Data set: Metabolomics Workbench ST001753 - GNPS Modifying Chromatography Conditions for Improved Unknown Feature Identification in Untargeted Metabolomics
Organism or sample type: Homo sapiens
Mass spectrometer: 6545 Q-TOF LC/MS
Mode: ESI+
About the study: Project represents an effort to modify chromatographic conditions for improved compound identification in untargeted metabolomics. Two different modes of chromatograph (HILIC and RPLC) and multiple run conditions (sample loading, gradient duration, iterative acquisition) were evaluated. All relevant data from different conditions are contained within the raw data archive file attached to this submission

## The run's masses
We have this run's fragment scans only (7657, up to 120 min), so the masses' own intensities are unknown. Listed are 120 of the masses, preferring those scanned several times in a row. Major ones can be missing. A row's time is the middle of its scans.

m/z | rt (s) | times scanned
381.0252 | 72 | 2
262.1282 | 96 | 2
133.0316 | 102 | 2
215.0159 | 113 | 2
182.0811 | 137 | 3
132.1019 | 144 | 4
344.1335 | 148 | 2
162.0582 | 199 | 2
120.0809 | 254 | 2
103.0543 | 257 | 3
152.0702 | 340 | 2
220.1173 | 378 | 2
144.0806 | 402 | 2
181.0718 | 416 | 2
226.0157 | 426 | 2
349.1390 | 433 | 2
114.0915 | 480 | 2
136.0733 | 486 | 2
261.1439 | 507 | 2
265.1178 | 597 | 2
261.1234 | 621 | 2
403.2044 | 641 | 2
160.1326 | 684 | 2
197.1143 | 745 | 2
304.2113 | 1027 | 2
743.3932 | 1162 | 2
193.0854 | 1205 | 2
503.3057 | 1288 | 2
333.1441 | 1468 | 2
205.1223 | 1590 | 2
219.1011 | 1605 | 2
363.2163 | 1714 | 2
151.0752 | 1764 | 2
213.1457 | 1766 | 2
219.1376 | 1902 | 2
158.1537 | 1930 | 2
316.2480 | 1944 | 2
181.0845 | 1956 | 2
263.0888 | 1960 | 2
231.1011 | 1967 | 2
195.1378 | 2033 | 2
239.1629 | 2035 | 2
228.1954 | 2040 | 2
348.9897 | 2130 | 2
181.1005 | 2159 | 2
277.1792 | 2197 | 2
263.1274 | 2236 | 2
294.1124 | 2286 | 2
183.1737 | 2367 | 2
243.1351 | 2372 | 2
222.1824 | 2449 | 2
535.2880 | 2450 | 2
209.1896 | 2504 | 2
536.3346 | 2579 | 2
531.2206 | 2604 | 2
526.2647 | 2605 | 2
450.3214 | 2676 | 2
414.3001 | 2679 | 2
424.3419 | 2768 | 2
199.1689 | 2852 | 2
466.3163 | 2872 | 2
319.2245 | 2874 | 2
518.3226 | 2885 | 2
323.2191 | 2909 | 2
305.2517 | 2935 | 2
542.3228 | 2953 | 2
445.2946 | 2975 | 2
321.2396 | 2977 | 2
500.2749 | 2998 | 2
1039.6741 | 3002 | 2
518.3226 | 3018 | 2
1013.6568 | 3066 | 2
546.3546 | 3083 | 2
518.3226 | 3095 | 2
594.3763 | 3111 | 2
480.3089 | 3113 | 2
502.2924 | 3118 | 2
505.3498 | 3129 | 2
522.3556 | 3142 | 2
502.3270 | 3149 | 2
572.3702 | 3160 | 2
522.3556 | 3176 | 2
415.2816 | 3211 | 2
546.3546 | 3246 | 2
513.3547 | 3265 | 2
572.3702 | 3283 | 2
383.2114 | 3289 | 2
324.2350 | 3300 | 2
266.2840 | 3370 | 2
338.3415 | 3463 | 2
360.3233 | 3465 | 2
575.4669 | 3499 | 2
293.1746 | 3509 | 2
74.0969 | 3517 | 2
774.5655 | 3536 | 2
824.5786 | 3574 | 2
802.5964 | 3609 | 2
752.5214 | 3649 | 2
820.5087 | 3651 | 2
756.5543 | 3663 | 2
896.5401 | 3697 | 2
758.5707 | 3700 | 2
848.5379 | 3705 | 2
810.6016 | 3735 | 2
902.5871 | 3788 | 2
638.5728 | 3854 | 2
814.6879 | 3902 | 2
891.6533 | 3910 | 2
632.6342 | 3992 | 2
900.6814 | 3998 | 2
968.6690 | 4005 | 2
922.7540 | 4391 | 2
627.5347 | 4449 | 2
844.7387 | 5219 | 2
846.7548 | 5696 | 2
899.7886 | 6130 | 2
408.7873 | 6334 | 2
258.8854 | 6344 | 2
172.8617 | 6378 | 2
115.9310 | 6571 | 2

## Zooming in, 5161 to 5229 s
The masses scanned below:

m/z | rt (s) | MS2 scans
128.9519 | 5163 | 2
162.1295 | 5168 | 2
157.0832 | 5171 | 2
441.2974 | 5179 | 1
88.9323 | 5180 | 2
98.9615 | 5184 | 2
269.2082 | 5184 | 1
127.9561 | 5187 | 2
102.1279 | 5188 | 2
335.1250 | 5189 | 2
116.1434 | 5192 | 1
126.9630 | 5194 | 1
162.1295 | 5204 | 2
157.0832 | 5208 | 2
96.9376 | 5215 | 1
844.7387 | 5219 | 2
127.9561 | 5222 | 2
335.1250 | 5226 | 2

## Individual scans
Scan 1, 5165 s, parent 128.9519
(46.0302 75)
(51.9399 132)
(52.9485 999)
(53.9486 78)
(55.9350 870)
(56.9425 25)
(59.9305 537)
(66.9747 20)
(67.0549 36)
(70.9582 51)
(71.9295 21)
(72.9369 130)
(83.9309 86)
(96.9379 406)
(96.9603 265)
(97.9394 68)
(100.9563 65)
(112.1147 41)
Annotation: Reads as inorganic or metal-containing ion. (p = 0.80)

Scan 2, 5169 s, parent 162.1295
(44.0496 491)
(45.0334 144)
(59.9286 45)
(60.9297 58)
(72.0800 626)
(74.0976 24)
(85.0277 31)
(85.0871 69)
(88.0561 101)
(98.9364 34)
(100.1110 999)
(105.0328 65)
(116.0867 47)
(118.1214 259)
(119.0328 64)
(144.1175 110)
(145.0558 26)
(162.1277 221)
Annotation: Small ions: 100.1110 C6H14N+, 72.0800 C4H10N+, 44.0496 C2H6N+. No formula scored well. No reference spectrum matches.

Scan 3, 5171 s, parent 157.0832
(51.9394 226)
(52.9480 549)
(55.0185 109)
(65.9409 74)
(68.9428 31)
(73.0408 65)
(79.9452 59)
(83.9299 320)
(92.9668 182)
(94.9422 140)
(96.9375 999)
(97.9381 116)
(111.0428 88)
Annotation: Reads as inorganic or metal-containing ion. (p = 0.80)

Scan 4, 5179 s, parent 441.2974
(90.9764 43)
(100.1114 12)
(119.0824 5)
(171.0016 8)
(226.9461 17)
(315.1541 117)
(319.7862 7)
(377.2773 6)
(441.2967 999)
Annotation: Best ion formula, uncertain: C26H42NaO4+. The call may need more than this one scan.

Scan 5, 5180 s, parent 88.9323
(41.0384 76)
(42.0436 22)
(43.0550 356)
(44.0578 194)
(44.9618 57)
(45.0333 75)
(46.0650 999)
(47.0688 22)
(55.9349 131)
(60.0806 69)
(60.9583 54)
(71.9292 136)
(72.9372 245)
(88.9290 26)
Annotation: Reads as iron adduct ion (FeHO2+). (p = 0.97)

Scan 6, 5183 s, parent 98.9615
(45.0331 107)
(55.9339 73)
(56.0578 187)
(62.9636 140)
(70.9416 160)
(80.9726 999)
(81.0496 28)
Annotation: Reads as inorganic or metal-containing ion. (p = 0.80)

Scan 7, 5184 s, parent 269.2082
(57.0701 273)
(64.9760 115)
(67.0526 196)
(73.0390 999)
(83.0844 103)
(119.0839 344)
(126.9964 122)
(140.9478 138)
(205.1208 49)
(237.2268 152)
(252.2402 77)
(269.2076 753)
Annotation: Small ions: 57.0701 C4H9+. No formula scored well. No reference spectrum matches.

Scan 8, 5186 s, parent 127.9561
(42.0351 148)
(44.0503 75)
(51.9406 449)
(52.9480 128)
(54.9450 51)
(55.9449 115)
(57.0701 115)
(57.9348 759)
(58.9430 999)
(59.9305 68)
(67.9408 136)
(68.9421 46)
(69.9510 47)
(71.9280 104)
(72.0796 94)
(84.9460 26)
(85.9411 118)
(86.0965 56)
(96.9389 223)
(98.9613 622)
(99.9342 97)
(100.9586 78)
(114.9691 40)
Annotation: Reads as inorganic or metal-containing ion. (p = 0.80)

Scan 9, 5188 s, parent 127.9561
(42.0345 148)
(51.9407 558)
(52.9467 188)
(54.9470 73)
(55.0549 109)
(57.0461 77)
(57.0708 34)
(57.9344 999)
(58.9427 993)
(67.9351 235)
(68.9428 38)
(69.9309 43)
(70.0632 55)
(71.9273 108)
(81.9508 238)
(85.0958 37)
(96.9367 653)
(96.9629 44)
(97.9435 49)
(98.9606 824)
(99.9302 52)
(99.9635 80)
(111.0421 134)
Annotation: Reads as inorganic or metal-containing ion. (p = 0.80)

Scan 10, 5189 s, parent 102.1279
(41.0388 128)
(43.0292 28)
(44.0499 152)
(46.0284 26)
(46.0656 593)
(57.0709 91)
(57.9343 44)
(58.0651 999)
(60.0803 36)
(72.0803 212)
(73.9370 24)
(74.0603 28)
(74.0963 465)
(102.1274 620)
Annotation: Tentatively Triethylamine, CCN(CC)CC or a related isomer (C6H15N, [M+H]+). (p = 0.50). Class: Organonitrogen compounds.
Assigned peaks:
- 102.1274: C6H16N+ precursor
- 74.0963: C4H12N+ (loss of C2H4)
- 72.0803: C4H10N+ (loss of C2H6)
- 58.0651: C3H8N+ (loss of C3H8)
- 46.0656: C2H8N+ (loss of C4H8)
- 44.0499: C2H6N+ (loss of C4H10)
- 41.0388: C3H5+
Possible structures for C6H15N [M+H]+ (probability):
- Triethylamine, CCN(CC)CC: 0.48
- not listed: 0.52

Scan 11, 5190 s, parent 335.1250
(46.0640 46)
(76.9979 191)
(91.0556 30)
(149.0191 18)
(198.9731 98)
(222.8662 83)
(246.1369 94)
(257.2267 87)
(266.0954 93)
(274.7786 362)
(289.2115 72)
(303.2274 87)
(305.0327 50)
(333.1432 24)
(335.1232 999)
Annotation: Best ion formula, uncertain: C19H20NaO4+.

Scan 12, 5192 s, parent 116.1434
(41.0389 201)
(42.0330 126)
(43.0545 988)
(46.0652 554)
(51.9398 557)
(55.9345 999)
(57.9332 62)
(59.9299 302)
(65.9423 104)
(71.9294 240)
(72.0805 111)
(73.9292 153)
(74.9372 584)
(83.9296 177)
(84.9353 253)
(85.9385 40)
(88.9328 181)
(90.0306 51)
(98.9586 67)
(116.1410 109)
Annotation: Likely formula C7H17N ([M+H]+, ion C7H18N+). Much of the strong signal is not assigned to this ion.

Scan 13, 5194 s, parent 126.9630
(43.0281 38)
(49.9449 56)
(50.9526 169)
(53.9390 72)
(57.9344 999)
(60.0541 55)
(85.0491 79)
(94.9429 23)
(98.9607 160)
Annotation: Reads as inorganic or metal-containing ion. (p = 0.80)

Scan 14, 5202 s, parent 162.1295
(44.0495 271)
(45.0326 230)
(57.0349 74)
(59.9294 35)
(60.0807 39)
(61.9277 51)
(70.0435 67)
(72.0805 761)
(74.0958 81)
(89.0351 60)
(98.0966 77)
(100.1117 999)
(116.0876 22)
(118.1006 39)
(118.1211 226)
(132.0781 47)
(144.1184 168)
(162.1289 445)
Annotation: Precursor loses H2O to 144.1184. Small ions: 100.1117 C6H14N+, 74.0958 C4H12N+, 72.0805 C4H10N+, 44.0495 C2H6N+. No formula scored well. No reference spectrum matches.

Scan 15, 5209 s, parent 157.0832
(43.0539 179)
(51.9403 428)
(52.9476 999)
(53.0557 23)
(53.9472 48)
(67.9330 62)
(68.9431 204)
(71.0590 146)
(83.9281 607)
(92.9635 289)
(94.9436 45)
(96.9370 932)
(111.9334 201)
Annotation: Reads as inorganic or metal-containing ion. (p = 0.80)

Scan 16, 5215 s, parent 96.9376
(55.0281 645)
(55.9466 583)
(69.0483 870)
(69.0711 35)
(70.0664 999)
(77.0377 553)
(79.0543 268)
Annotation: No formula scored well. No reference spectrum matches.

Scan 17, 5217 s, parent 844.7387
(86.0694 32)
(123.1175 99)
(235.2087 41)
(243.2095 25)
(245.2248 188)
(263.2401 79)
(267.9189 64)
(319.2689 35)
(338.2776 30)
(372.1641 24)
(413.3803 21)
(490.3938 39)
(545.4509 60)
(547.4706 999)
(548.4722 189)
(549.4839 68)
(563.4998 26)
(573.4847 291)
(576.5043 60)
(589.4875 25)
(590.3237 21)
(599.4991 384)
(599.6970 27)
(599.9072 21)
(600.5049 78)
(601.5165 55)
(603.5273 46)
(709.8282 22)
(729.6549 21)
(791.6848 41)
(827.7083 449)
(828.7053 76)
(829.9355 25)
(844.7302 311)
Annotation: triacylglycerol; TG 50:4; C53H94O6; [M+NH4]+.
Assigned peaks:
- 844.7302: C53H98NO6+ precursor
- 828.7053: C52H94NO6+ (loss of CH4)
- 827.7083: C53H95O6+ (loss of NH3)
- 601.5165: C39H69O4+
- 599.4991: C39H67O4+
- 573.4847: C37H65O4+
- 549.4839: C35H65O4+
- 547.4706: C35H63O4+
- 245.2248: C18H29+
- 123.1175: C9H15+

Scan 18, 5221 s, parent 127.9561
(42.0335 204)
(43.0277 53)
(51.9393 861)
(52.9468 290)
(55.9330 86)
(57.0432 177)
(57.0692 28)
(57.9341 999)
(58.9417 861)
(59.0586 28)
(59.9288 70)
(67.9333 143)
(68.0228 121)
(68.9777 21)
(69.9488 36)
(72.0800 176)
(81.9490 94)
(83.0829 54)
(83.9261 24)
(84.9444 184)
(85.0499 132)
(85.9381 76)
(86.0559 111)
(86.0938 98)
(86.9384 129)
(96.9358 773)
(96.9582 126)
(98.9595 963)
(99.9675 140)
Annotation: Reads as inorganic or metal-containing ion. (p = 0.80)

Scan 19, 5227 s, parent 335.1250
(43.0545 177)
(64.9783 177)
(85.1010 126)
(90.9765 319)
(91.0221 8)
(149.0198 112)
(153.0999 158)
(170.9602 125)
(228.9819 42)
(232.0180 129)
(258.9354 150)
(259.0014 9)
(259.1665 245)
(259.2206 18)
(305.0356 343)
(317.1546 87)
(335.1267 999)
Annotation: Small ions: 85.1010 C6H13+, 43.0545 C3H7+. No formula scored well. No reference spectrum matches.

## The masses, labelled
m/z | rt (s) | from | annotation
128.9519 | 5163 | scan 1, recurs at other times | probably an inorganic or metal-containing ion (perhaps background, or a peak's tail)
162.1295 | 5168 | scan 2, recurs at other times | unknown (perhaps background, or a peak's tail)
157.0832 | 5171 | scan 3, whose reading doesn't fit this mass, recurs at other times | unknown (perhaps background, or a peak's tail)
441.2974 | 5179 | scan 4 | tentatively C26H42NaO4+
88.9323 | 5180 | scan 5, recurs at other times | probably an iron adduct ion (perhaps background, or a peak's tail)
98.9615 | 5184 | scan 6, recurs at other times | probably an inorganic or metal-containing ion (perhaps background, or a peak's tail)
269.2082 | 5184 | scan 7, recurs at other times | unknown (perhaps background, or a peak's tail)
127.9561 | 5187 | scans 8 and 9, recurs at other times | probably an inorganic or metal-containing ion (perhaps background, or a peak's tail)
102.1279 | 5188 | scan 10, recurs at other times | tentatively Triethylamine or an isomer, C6H15N [M+H]+, usually a lab contaminant (perhaps background, or a peak's tail)
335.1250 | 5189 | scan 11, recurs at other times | tentatively C19H20NaO4+ (perhaps background, or a peak's tail)
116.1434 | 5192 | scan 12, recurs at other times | probably C7H17N [M+H]+ (the spectrum may be mixed) (perhaps background, or a peak's tail)
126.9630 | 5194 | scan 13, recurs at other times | probably an inorganic or metal-containing ion (perhaps background, or a peak's tail)
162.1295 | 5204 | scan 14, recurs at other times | unknown (perhaps background, or a peak's tail)
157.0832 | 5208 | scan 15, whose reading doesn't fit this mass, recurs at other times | unknown (perhaps background, or a peak's tail)
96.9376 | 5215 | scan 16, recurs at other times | unknown (perhaps background, or a peak's tail)
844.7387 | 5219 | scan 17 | TG 50:4, C53H94O6 [M+NH4]+
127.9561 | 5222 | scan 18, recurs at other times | probably an inorganic or metal-containing ion (perhaps background, or a peak's tail)
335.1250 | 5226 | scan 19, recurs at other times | unknown (perhaps background, or a peak's tail)